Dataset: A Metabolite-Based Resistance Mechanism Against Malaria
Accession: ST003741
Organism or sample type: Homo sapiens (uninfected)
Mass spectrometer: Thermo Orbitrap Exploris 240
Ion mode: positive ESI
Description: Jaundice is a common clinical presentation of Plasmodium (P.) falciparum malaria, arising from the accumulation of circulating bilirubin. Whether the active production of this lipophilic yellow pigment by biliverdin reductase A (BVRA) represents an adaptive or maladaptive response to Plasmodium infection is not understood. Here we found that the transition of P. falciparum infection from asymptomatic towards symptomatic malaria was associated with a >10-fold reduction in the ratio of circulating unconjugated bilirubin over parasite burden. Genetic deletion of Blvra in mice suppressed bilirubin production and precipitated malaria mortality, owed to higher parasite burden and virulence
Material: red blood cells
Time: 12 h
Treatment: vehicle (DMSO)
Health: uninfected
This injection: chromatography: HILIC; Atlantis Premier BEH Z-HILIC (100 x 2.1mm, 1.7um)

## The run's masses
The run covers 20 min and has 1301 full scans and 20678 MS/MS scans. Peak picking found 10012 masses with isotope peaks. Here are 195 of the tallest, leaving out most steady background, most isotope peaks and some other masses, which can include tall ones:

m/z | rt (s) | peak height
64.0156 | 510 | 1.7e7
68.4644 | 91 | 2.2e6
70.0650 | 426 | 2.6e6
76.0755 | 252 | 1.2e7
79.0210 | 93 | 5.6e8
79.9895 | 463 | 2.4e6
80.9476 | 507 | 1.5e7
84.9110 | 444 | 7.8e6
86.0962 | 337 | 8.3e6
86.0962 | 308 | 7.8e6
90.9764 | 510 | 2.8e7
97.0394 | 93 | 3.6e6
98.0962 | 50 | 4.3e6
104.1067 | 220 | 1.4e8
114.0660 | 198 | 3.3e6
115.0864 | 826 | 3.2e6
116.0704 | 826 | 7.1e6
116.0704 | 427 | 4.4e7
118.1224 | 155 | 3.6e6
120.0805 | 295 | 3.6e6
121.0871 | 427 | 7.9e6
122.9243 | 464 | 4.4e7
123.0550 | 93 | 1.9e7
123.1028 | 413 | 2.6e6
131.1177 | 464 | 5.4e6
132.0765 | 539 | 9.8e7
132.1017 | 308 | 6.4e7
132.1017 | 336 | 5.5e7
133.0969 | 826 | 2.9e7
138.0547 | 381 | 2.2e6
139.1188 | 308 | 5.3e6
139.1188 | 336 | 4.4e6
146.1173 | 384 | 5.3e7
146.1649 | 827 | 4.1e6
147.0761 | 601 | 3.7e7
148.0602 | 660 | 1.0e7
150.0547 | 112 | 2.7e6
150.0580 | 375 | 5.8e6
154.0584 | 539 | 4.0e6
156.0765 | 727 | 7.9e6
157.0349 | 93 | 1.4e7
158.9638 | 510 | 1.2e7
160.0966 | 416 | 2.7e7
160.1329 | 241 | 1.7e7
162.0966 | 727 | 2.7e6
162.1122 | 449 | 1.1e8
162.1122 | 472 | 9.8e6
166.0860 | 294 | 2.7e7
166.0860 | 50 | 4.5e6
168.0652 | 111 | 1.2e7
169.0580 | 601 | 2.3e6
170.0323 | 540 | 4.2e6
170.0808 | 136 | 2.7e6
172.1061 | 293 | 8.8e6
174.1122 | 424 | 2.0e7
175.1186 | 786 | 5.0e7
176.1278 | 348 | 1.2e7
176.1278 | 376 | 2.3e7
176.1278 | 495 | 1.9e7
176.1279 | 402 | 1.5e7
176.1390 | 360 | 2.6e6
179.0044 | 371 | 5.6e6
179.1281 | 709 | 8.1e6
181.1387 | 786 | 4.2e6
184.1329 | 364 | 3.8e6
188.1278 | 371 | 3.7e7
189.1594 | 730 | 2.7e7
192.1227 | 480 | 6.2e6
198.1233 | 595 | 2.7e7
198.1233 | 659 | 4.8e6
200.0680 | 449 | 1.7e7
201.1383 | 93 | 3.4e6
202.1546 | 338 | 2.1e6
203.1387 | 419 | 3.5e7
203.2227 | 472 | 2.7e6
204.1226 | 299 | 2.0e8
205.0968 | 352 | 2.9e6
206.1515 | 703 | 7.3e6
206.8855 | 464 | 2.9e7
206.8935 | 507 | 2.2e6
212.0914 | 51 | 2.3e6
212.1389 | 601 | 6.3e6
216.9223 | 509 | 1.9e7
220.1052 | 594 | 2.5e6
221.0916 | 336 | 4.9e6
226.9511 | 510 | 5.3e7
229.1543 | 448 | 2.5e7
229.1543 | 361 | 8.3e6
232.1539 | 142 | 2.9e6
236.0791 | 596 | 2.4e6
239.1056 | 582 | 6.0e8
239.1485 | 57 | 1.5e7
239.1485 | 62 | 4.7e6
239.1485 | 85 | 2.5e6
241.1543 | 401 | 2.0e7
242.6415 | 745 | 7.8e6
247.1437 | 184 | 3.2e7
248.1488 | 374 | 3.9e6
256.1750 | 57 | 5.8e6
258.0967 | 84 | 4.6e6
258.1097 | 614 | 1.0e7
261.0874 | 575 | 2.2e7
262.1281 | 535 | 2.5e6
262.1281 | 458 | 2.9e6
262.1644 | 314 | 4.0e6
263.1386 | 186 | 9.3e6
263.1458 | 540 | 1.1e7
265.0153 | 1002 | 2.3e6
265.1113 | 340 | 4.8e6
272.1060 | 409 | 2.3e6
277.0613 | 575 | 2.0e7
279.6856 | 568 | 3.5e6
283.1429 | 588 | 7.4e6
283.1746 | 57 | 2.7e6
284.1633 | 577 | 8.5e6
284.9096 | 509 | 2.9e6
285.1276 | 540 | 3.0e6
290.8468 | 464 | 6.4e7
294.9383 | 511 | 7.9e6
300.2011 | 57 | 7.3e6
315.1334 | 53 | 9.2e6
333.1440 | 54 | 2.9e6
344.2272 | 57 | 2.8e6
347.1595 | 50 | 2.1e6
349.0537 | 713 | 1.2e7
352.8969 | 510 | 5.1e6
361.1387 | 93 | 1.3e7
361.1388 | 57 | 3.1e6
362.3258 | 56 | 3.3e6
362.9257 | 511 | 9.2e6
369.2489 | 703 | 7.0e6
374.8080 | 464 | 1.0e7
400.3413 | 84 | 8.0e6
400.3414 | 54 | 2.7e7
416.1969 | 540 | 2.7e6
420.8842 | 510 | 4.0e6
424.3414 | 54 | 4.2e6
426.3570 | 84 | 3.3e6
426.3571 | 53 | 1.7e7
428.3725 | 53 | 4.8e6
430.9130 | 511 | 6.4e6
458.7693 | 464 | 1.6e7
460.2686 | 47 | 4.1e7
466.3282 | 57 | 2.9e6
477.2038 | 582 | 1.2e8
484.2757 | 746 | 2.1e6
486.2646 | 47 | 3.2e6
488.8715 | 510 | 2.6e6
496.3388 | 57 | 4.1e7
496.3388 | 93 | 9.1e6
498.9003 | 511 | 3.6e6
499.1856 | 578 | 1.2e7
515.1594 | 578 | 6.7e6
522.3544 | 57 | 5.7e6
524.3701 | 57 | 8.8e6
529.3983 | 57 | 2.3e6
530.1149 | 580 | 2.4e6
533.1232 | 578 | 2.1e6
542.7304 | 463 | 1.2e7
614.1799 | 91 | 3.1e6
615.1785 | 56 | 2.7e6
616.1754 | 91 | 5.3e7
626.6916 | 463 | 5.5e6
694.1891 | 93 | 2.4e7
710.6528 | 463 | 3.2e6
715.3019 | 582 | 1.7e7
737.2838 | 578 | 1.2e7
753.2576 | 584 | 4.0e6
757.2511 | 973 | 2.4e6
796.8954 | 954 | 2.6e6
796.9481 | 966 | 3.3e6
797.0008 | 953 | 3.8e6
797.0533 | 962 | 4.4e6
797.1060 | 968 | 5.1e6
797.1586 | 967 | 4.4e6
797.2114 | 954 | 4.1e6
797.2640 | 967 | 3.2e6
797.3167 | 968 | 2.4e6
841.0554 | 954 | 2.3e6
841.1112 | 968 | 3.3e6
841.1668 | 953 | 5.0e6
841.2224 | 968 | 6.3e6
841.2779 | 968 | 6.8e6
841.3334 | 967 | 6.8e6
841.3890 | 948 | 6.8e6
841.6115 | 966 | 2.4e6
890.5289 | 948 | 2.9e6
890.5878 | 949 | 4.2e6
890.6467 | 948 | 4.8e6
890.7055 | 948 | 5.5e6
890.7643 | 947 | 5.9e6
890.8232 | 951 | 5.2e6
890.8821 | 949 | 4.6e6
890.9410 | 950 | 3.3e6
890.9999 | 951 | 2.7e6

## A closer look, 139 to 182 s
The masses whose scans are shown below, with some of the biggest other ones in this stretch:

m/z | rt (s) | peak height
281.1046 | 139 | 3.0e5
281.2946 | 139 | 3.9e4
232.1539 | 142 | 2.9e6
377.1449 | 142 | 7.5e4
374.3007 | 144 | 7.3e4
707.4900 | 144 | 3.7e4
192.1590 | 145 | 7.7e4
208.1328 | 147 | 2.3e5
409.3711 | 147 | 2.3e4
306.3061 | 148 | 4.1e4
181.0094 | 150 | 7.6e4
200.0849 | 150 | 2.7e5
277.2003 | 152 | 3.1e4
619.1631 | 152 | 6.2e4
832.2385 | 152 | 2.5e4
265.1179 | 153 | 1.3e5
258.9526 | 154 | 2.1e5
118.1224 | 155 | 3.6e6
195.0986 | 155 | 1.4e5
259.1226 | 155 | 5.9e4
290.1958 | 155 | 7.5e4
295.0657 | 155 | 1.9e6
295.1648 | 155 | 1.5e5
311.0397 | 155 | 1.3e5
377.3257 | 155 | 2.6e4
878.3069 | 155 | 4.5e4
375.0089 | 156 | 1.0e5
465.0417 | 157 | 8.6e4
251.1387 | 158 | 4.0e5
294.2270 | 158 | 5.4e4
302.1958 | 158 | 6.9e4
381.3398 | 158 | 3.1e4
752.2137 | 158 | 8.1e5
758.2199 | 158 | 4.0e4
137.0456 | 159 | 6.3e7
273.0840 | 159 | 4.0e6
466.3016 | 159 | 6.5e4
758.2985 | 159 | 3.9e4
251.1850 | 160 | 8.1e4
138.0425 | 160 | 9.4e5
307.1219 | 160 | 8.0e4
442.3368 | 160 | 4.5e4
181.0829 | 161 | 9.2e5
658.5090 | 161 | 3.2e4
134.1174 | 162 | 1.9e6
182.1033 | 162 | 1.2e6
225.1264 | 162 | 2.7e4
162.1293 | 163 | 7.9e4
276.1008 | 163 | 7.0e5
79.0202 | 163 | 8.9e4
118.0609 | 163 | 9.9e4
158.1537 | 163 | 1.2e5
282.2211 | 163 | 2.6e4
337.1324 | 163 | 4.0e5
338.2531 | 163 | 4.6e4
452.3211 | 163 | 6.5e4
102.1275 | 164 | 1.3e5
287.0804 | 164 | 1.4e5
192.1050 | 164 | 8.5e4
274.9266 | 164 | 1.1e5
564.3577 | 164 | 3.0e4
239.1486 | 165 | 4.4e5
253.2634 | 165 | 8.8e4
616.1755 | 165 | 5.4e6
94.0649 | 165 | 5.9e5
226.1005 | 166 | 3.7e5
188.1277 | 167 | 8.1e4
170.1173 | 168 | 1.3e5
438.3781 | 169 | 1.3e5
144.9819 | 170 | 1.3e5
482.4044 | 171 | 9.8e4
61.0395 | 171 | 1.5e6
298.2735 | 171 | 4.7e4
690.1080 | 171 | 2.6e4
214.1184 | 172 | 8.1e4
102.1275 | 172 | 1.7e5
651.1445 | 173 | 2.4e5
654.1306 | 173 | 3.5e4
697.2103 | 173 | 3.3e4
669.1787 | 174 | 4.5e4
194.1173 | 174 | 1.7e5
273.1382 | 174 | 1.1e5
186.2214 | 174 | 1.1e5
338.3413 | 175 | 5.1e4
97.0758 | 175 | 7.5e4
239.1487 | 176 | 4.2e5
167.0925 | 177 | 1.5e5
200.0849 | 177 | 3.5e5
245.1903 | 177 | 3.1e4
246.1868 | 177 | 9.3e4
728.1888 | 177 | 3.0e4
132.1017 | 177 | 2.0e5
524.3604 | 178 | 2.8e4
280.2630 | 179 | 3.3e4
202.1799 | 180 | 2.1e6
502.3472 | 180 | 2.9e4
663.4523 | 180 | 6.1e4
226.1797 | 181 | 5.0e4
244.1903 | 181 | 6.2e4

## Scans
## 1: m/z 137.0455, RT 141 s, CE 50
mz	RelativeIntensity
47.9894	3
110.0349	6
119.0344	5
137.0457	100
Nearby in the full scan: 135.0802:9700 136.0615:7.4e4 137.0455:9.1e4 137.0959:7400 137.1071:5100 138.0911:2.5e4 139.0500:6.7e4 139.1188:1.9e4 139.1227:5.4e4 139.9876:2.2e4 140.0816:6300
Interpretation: [M+H]+ of C5H4N4O; a weak lead is Allopurinol, Oc1ncnc2n[nH]cc12 or something close to it. Likely class: Pyrazolopyrimidines.
Ranked candidates for C5H4N4O [M+H]+:
- Allopurinol, Oc1ncnc2n[nH]cc12 (49%)
- 9-hydroxypurine, On1cnc2cncnc21 (12%)
- Hypoxanthine, Oc1ncnc2nc[nH]c12 (3%)
- something else (36%)
Annotated peaks:
- 137.0457 C5H5N4O+ (precursor)
- 119.0344 C5H3N4+ (loss of H2O)
- 110.0349 C4H4N3O+ (loss of HCN)

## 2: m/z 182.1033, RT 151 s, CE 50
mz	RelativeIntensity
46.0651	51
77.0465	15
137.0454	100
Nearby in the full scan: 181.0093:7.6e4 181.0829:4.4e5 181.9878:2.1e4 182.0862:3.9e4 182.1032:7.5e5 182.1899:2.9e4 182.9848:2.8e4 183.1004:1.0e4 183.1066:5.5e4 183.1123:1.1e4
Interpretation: Likely formula C7H11N5O ([M+H]+, ion C7H12N5O+).
Annotated peaks:
- 137.0454 C5H5N4O+ (loss of C2H7N)
- 46.0651 C2H8N+

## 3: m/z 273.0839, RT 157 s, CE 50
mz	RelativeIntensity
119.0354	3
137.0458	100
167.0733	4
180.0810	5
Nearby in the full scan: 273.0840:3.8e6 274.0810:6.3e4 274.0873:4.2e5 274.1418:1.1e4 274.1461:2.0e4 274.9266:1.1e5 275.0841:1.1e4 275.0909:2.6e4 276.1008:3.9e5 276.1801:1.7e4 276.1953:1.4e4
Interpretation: This mass peaks at the same time as that of scan 1, and the two masses fit one molecule, C5H4N4O, as [M+H]+ there and [2M+H]+ here. So this ion is probably C10H9N8O2+.
Annotated peaks:
- 137.0458 C5H5N4O+

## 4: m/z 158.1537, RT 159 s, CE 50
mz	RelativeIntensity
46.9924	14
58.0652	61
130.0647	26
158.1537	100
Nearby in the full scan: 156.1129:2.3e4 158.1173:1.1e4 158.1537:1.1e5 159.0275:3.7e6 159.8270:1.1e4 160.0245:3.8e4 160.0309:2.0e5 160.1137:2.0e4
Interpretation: Likely formula C9H19NO ([M+H]+, ion C9H20NO+).
Ranked candidates for C9H19NO [M+H]+:
- 2,2,6,6-Tetramethyl-4-piperidinol, CC1(C)CC(O)CC(C)(C)N1 (28%)
- something else (72%)
Annotated peaks:
- 158.1537 C9H20NO+ (precursor)
- 58.0652 C3H8N+

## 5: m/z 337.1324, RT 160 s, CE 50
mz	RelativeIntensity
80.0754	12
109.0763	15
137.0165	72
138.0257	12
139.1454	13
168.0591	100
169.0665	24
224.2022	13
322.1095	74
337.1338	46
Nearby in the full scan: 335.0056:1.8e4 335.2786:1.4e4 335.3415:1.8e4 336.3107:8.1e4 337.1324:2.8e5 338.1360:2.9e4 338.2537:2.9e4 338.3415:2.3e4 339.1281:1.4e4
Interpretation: Ion formula probably C15H21N4O3S+.
Annotated peaks:
- 337.1338 C15H21N4O3S+ (precursor)
- 322.1095 C14H18N4O3S+•
- 169.0665 C7H11N3S+•
- 168.0591 C7H10N3S+
- 137.0165 C6H5N2S+
- 109.0763 C6H9N2+

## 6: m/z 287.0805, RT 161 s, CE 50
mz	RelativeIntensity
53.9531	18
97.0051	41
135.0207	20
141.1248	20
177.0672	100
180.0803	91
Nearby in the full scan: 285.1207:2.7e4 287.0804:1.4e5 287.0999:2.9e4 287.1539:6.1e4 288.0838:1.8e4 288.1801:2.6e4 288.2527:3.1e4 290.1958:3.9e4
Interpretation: Tentatively CCC1(COP(C)(=O)OC)COP(C)(=O)OC1 (C9H20O6P2, [M+H]+). This scan alone may not settle the call.
Ranked candidates for C9H20O6P2 [M+H]+:
- CCC1(COP(C)(=O)OC)COP(C)(=O)OC1 (66%)
- something else (34%)
Annotated peaks:
- 177.0672 C7H14O3P+
- 135.0207 C4H8O3P+
- 97.0051 CH6O3P+

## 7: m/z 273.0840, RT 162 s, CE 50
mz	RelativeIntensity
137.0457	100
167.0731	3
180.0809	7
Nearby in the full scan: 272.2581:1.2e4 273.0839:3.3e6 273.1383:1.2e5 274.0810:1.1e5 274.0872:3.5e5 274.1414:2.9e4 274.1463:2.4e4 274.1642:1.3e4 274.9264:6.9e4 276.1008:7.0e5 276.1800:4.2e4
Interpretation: This mass peaks at the same time as that of scan 1, and the two masses fit one molecule, C5H4N4O, as [M+H]+ there and [2M+H]+ here. So this ion is probably C10H9N8O2+.
Annotated peaks:
- 137.0457 C5H5N4O+

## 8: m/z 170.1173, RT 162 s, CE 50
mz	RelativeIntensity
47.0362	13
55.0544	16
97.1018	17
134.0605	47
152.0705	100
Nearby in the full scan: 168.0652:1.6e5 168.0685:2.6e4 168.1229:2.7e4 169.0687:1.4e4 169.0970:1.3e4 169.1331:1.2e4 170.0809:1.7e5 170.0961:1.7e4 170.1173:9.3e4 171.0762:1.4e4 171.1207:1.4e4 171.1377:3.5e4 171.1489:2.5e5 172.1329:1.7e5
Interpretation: Composition C9H16NO2+; not identified further. This scan alone may not settle the call. Some main peaks are unassigned, so the spectrum may be mixed. The spectrum may be mixed.

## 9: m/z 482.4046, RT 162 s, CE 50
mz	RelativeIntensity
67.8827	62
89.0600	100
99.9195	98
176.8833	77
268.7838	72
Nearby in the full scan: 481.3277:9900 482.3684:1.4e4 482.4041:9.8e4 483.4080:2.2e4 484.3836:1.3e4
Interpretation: Ion formula probably C25H56NO7+. This scan alone may not settle the call. Some main peaks are unassigned, so the spectrum may be mixed.

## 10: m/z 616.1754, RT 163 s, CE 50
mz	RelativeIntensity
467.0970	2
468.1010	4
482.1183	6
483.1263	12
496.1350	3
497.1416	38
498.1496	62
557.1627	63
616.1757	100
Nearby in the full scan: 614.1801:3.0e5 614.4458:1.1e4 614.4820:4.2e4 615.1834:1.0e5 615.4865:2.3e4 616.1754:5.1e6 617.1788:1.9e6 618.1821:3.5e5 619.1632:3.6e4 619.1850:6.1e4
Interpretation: Ranked ion formulas (unconfirmed): C28H30N3O13+ 0.09.

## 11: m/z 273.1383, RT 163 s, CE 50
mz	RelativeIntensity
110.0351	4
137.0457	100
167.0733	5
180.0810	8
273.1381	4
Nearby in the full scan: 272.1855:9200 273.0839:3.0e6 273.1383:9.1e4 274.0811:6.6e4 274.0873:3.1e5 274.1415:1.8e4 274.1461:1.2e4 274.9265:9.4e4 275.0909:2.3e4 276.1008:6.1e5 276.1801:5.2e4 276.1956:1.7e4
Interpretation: Ion formula probably C19H17N2+. This scan alone may not settle the call. Some main peaks are unassigned, so the spectrum may be mixed. The spectrum may be mixed.

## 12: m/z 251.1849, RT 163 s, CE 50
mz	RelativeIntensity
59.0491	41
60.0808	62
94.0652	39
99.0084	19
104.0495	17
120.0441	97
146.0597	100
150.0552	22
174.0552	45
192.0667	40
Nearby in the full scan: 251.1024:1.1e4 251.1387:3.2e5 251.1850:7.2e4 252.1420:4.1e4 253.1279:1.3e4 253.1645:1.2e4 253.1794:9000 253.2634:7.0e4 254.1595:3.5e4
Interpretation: Composition C12H27O5+; not identified further. This scan alone may not settle the call. Some main peaks are unassigned, so the spectrum may be mixed. The spectrum may be mixed.

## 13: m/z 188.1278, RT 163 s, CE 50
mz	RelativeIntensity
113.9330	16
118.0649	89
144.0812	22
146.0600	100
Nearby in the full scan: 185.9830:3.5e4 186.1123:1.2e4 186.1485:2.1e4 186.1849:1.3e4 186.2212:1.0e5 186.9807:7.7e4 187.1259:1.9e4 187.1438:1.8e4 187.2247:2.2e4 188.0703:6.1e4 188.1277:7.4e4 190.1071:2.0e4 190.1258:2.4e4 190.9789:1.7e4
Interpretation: Composition C9H18NO3+; not identified further. This scan alone may not settle the call. Some main peaks are unassigned, so the spectrum may be mixed.

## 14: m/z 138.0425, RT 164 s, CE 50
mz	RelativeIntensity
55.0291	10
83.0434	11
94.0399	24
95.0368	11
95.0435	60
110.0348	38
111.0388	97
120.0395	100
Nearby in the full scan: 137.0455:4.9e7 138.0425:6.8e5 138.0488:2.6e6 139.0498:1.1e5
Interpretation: Low-mass fragments fit 110.0348 C4H4N3O+, 94.0399 C4H4N3+, 55.0291 C2H3N2+. The spectrum may be mixed.

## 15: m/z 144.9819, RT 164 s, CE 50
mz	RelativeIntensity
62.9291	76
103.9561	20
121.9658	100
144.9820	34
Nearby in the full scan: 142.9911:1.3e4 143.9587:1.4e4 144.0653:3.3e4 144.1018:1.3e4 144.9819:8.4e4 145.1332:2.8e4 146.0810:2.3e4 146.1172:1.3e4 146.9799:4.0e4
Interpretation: Likely inorganic or metal-containing ion. This scan alone may not settle the call.

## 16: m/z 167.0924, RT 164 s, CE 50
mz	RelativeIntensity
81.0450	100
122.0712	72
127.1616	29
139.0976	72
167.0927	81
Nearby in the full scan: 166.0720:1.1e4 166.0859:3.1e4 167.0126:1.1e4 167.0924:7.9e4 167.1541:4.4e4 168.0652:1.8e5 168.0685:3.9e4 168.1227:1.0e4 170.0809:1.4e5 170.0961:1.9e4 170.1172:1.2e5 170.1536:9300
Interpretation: Tentatively 4-amino-5-formamidomethyl-2-methylpyrimidine, Cc1ncc(CNC=O)c(N)n1 (C7H10N4O, [M+H]+). Likely class: Diazines.
Ranked candidates for C7H10N4O [M+H]+:
- 4-amino-5-formamidomethyl-2-methylpyrimidine, Cc1ncc(CNC=O)c(N)n1 (64%)
- something else (36%)
Annotated peaks:
- 167.0927 C7H11N4O+ (precursor)
- 139.0976 C6H11N4+ (loss of CO)
- 122.0712 C6H8N3+ (loss of CH3NO)
- 81.0450 C4H5N2+ (loss of C3H6N2O)

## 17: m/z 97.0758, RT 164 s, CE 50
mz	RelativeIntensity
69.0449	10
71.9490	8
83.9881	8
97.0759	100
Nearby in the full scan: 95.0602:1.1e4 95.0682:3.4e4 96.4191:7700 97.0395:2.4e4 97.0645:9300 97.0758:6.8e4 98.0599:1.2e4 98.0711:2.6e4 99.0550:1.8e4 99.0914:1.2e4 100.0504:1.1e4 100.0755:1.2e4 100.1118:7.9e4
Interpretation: Likely formula C5H8N2 ([M+H]+, ion C5H9N2+).

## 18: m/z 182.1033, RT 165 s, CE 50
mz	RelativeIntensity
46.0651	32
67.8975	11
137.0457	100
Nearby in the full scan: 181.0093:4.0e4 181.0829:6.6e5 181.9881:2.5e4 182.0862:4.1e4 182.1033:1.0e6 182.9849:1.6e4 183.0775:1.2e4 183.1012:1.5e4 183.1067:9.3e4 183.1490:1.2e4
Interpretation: Likely formula C7H11N5O ([M+H]+, ion C7H12N5O+).
Annotated peaks:
- 137.0457 C5H5N4O+ (loss of C2H7N)
- 46.0651 C2H8N+

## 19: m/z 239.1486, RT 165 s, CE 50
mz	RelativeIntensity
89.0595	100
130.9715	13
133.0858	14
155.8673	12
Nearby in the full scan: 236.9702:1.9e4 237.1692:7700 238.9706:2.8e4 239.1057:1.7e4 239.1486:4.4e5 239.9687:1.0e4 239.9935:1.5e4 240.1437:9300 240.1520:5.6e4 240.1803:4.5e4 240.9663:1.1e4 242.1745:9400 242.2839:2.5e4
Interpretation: Tentatively pentaethylene glycol, OCCOCCOCCOCCOCCO (C10H22O6, [M+H]+).
Ranked candidates for C10H22O6 [M+H]+:
- pentaethylene glycol, OCCOCCOCCOCCOCCO (59%)
- something else (41%)
Annotated peaks:
- 133.0858 C6H13O3+
- 89.0595 C4H9O2+

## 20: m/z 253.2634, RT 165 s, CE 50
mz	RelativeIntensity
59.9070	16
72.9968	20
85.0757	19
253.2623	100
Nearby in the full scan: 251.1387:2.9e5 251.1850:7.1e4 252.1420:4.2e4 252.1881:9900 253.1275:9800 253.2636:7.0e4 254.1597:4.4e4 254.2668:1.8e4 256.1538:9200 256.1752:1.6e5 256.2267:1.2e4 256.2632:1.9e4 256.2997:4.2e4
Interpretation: Composition C16H33N2+; not identified further. This scan alone may not settle the call.

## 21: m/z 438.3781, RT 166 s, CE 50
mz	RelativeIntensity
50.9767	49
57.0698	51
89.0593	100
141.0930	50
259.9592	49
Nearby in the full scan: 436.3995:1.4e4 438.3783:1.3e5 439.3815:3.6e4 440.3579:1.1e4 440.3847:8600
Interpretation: Ion formula probably C23H52NO6+. This scan alone may not settle the call.
Ranked candidates for C23H48O6 [M+NH4]+:
- 2-[2-[2-[2-(2-tridecoxyethoxy)ethoxy]ethoxy]ethoxy]ethanol, CCCCCCCCCCCCCOCCOCCOCCOCCOCCO (17%)
- something else (83%)
Annotated peaks:
- 57.0698 C4H9+

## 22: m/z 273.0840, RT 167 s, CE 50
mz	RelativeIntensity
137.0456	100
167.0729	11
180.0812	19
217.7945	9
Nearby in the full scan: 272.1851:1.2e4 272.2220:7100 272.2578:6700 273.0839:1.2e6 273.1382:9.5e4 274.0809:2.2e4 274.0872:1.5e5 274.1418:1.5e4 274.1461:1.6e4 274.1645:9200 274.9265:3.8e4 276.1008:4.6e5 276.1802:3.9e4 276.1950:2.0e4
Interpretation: This mass peaks at the same time as that of scan 1, and together they fit one molecule, C5H4N4O, as [M+H]+ there and [2M+H]+ here. The ion is then C10H9N8O2+.
Annotated peaks:
- 137.0456 C5H5N4O+

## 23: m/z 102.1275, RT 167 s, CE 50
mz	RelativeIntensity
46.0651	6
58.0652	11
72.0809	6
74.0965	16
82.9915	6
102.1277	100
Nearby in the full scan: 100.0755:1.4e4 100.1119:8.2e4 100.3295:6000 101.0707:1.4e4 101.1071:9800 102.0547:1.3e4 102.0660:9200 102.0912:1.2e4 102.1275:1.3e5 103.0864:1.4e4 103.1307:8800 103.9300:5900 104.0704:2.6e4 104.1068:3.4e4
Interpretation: Composition C6H16N+; not identified further. Likely class: Organonitrogen compounds.
Annotated peaks:
- 102.1277 C6H16N+ (precursor)
- 74.0965 C4H12N+ (loss of C2H4)
- 72.0809 C4H10N+ (loss of C2H6)
- 58.0652 C3H8N+ (loss of C3H8)
- 46.0651 C2H8N+ (loss of C4H8)

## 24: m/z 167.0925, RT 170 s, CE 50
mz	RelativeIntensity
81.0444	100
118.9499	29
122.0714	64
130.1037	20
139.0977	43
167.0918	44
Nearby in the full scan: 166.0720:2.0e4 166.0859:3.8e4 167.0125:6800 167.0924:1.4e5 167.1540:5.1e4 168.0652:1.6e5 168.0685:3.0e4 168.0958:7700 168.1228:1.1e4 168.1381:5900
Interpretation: Likely formula C7H10N4O ([M+H]+, ion C7H11N4O+).
Ranked candidates for C7H10N4O [M+H]+:
- 4-amino-5-formamidomethyl-2-methylpyrimidine, Cc1ncc(CNC=O)c(N)n1 (40%)
- 3-methyl-7,8-dihydro-4H-imidazo[4,5-d][1,3]diazepin-8-ol, Cn1cnc2c1NC=NCC2O (9%)
- Cc1cnc(CNC=O)nc1N (in silico) (6%)
- something else (45%)
Annotated peaks:
- 167.0918 C7H11N4O+ (precursor)
- 139.0977 C6H11N4+ (loss of CO)
- 122.0714 C6H8N3+ (loss of CH3NO)
- 81.0444 C4H5N2+ (loss of C3H6N2O)

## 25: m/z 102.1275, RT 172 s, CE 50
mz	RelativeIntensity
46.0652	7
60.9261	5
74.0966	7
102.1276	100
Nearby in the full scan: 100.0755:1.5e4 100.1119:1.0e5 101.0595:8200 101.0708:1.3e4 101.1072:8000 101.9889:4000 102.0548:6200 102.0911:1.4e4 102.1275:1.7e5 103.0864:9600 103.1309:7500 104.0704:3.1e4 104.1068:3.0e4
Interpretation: Likely formula C6H15N ([M+H]+, ion C6H16N+). Likely class: Organonitrogen compounds.
Ranked candidates for C6H15N [M+H]+:
- Triethylamine, CCN(CC)CC (48%)
- hexylamine, CCCCCCN (6%)
- something else (46%)
Annotated peaks:
- 102.1276 C6H16N+ (precursor)
- 74.0966 C4H12N+ (loss of C2H4)
- 46.0652 C2H8N+ (loss of C4H8)

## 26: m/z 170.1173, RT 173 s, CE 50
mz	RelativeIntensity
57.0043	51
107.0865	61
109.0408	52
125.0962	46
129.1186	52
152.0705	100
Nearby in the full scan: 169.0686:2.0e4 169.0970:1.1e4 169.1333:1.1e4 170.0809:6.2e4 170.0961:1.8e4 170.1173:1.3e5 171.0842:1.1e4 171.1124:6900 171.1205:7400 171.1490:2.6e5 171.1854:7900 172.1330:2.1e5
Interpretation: Ion formula probably C9H16NO2+. Some main peaks are unassigned, so the spectrum may be mixed.

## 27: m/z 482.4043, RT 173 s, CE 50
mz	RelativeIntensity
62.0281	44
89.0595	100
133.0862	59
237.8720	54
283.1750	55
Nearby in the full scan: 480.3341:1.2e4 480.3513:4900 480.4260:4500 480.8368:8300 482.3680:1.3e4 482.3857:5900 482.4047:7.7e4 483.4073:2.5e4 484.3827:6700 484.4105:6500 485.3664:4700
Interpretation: Likely formula C25H52O7 ([M+NH4]+, ion C25H56NO7+). This scan alone may not settle the call.
Ranked candidates for C25H52O7 [M+NH4]+:
- CCCCCCCCCCCCCOCCOCCOCCOCCOCCOCCO (23%)
- CC(C)CCCCCCCCCCOCCOCCOCCOCCOCCOCCO (4%)
- something else (73%)
Annotated peaks:
- 283.1750 C12H27O7+

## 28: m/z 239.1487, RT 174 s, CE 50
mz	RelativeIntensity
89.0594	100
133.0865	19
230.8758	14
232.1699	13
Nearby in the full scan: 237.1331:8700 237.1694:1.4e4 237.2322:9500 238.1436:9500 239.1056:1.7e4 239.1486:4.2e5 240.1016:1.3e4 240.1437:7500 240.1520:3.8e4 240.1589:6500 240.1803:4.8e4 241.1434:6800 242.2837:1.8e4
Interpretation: Tentatively pentaethylene glycol, OCCOCCOCCOCCOCCO (C10H22O6, [M+H]+).
Ranked candidates for C10H22O6 [M+H]+:
- pentaethylene glycol, OCCOCCOCCOCCOCCO (52%)
- something else (48%)
Annotated peaks:
- 133.0865 C6H13O3+
- 89.0594 C4H9O2+

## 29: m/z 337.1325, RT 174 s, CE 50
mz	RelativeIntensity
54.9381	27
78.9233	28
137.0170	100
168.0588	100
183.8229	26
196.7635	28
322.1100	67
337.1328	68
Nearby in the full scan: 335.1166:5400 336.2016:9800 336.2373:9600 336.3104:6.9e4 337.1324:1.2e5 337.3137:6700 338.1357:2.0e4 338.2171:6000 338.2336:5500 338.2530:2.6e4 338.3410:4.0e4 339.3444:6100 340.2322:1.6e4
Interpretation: Ion formula probably C15H21N4O3S+.
Ranked candidates for C15H20N4O3S [M+H]+:
- CN(Cc1cn2ccsc2n1)C(=O)NC1CCC(C(=O)O)CC1 (in silico) (14%)
- something else (86%)
Annotated peaks:
- 337.1328 C15H21N4O3S+ (precursor)
- 322.1100 C14H18N4O3S+•
- 168.0588 C7H10N3S+
- 137.0170 C6H5N2S+

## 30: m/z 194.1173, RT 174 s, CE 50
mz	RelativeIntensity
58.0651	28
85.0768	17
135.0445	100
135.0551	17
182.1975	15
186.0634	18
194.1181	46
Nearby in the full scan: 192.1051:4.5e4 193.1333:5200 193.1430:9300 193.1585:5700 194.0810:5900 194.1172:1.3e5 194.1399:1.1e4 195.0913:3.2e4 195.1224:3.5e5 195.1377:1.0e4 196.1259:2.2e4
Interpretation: Neutral losses: C3H9N to 135.0445. Low-mass fragments fit 58.0651 C3H8N+.

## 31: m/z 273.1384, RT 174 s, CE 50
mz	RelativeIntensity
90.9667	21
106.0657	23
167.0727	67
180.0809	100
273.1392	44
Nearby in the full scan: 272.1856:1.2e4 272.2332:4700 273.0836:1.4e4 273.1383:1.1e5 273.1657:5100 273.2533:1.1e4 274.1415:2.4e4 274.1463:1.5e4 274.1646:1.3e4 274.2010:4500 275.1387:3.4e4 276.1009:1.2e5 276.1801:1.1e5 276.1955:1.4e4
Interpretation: Likely formula C19H16N2 ([M+H]+, ion C19H17N2+).
Annotated peaks:
- 273.1392 C19H17N2+ (precursor)
- 180.0809 C13H10N+ (loss of C6H7N)
- 167.0727 C12H9N+•
- 106.0657 C7H8N+

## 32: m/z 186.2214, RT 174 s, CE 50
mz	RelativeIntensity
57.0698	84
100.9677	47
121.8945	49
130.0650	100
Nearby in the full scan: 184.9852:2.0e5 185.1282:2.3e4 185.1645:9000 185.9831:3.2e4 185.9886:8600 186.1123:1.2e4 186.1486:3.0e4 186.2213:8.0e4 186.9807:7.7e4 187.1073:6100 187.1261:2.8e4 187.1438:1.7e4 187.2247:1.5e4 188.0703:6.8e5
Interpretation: Ion formula probably C12H28N+. Some main peaks are unassigned, so the spectrum may be mixed. The spectrum may be mixed.

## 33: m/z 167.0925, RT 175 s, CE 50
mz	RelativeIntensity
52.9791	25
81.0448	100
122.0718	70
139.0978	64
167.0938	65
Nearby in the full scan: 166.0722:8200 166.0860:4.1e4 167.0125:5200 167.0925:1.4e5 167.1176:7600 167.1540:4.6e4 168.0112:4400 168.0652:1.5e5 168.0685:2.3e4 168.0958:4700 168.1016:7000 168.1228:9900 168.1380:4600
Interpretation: Tentatively 4-amino-5-formamidomethyl-2-methylpyrimidine, Cc1ncc(CNC=O)c(N)n1 (C7H10N4O, [M+H]+). Likely class: Diazines.
Ranked candidates for C7H10N4O [M+H]+:
- 4-amino-5-formamidomethyl-2-methylpyrimidine, Cc1ncc(CNC=O)c(N)n1 (64%)
- something else (36%)
Annotated peaks:
- 167.0938 C7H11N4O+ (precursor)
- 139.0978 C6H11N4+ (loss of CO)
- 122.0718 C6H8N3+ (loss of CH3NO)
- 81.0448 C4H5N2+ (loss of C3H6N2O)

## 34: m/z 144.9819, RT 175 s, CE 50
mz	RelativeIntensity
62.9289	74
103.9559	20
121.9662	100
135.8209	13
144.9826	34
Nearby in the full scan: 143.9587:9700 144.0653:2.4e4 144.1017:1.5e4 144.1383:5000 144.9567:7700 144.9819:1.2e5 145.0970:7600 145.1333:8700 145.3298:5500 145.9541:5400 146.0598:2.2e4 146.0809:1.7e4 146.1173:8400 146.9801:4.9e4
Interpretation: Likely inorganic or metal-containing ion.

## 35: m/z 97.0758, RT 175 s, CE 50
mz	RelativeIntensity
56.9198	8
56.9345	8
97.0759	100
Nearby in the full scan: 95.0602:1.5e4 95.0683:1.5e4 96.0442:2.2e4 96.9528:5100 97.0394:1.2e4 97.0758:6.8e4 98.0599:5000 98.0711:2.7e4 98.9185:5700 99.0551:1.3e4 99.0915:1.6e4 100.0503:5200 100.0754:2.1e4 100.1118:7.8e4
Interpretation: Composition C5H9N2+; not identified further. This scan alone may not settle the call.

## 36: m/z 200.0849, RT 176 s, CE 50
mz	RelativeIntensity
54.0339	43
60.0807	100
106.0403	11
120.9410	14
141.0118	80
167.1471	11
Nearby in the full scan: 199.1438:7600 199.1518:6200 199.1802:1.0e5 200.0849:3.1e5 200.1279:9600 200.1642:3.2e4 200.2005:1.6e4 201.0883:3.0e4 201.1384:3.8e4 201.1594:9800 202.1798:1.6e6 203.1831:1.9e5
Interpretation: Ion formula probably C8H14N3OS+.
Annotated peaks:
- 141.0118 C5H5N2OS+ (loss of C3H9N)
- 106.0403 C5H4N3+
- 60.0807 C3H10N+
- 54.0339 C3H4N+

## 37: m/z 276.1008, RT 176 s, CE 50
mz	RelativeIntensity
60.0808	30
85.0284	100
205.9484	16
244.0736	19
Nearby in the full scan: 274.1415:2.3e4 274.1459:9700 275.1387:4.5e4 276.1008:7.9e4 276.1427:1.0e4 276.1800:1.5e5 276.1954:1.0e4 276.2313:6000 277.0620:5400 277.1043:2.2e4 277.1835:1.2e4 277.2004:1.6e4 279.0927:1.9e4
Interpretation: Ion formula probably C10H18N3O4S+. The spectrum may be mixed.
Annotated peaks:
- 85.0284 C4H5O2+
- 60.0808 C3H10N+

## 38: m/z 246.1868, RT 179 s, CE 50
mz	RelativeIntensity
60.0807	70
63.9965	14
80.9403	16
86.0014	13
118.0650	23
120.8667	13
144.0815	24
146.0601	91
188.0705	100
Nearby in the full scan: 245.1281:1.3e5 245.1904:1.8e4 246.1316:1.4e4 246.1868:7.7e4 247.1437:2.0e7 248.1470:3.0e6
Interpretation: Low-mass fragments fit 118.0650 C8H8N+, 60.0807 C3H10N+.

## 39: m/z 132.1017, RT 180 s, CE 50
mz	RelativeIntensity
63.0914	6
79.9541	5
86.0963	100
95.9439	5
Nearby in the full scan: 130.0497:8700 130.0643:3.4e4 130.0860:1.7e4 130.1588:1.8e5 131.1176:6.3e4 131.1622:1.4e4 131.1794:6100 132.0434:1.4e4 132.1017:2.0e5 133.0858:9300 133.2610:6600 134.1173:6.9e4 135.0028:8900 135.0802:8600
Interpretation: Likely formula C6H13NO2 ([M+H]+, ion C6H14NO2+). Likely class: Carboxylic acids and derivatives.
Annotated peaks:
- 86.0963 C5H12N+ (loss of CH2O2)

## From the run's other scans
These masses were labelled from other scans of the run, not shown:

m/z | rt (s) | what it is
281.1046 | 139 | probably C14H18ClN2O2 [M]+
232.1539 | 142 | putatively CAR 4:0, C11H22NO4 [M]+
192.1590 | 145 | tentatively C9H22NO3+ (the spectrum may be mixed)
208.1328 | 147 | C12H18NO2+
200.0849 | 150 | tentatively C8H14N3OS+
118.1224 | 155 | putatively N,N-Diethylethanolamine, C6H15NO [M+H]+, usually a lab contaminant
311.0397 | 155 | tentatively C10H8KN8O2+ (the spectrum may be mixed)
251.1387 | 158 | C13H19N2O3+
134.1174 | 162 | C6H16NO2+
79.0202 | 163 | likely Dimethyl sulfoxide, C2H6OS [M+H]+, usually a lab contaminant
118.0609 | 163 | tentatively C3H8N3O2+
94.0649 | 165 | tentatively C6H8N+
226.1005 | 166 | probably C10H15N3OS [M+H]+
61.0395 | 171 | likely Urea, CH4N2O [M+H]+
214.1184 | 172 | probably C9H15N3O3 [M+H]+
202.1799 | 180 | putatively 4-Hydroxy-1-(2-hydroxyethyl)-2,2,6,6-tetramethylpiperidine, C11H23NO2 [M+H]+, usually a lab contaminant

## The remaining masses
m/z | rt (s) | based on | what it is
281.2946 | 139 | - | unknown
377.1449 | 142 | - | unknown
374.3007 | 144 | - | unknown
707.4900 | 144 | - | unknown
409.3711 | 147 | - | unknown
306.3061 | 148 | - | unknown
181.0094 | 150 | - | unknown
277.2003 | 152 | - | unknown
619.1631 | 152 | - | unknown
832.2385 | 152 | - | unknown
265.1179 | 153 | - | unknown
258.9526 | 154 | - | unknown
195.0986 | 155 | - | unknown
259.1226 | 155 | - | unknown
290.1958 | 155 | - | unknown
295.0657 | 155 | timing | probably [2M+Na]+ of the molecule that gives 137.0456 (tentatively Allopurinol or an isomer)
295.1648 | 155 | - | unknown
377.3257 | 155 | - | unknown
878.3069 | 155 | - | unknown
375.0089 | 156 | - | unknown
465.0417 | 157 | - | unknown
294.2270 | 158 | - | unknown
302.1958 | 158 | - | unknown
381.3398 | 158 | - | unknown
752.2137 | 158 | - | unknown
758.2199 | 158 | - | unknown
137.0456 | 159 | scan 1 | tentatively Allopurinol or an isomer, C5H4N4O [M+H]+
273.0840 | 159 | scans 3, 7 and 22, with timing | probably [2M+H]+ of the molecule that gives 137.0456 (tentatively Allopurinol or an isomer)
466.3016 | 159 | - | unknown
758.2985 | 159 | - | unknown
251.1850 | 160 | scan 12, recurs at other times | probably C12H27O5+ (the spectrum may be mixed) (perhaps background, or a peak's tail)
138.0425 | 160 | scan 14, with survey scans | probably an isotope peak of 137.0456
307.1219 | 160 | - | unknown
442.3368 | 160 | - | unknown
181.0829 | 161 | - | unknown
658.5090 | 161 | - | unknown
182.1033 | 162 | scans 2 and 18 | probably C7H11N5O [M+H]+
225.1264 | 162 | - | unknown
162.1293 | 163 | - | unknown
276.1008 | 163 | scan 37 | tentatively C10H18N3O4S+ (the spectrum may be mixed)
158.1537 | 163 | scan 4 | probably C9H19NO [M+H]+
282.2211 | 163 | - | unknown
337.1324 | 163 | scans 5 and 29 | tentatively C15H21N4O3S+
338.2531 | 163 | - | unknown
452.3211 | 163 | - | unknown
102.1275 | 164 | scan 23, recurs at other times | C6H16N+ (perhaps background, or a peak's tail)
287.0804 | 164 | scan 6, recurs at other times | tentatively CCC1(COP(C)(=O)OC)COP(C)(=O)OC1, C9H20O6P2 [M+H]+, usually a lab contaminant (perhaps background, or a peak's tail)
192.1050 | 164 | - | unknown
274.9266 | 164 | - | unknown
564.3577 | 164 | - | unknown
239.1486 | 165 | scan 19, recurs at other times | tentatively pentaethylene glycol, C10H22O6 [M+H]+, usually a lab contaminant (perhaps background, or a peak's tail)
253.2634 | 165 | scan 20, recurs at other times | probably C16H33N2+ (perhaps background, or a peak's tail)
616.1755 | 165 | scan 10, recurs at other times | unknown (perhaps background, or a peak's tail)
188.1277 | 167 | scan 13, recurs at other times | probably C9H18NO3+ (the spectrum may be mixed) (perhaps background, or a peak's tail)
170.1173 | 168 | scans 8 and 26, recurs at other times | probably C9H16NO2+ (the spectrum may be mixed) (perhaps background, or a peak's tail)
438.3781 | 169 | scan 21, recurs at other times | tentatively C23H52NO6+ (perhaps background, or a peak's tail)
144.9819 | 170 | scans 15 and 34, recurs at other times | probably an inorganic or metal-containing ion (perhaps background, or a peak's tail)
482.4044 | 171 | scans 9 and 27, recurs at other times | probably C25H52O7 [M+NH4]+ (perhaps background, or a peak's tail)
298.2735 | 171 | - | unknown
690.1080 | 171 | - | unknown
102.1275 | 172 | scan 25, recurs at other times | probably C6H15N [M+H]+ (perhaps background, or a peak's tail)
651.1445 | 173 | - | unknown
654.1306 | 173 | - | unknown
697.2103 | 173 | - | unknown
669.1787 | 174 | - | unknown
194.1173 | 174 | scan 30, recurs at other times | unknown (perhaps background, or a peak's tail)
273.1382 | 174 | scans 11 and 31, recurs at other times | probably C19H16N2 [M+H]+ (perhaps background, or a peak's tail)
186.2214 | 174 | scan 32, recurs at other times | tentatively C12H28N+ (the spectrum may be mixed) (perhaps background, or a peak's tail)
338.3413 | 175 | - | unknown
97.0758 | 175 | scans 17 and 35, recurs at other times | probably C5H8N2 [M+H]+ (perhaps background, or a peak's tail)
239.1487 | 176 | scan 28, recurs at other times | tentatively pentaethylene glycol, C10H22O6 [M+H]+, usually a lab contaminant (perhaps background, or a peak's tail)
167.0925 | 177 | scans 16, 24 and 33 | tentatively 4-amino-5-formamidomethyl-2-methylpyrimidine, C7H10N4O [M+H]+
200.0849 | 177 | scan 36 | tentatively C8H14N3OS+
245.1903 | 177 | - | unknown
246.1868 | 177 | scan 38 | unknown
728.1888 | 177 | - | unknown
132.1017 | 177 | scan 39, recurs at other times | probably C6H13NO2 [M+H]+ (perhaps background, or a peak's tail)
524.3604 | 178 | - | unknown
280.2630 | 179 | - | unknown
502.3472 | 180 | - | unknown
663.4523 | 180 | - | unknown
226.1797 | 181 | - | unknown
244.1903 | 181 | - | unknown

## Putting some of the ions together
- At 159 s, 3 masses probably come from one molecule, tentatively Allopurinol or an isomer (C5H4N4O): 137.0456 [M+H]+, 273.0840 [2M+H]+ and 295.0657 [2M+Na]+.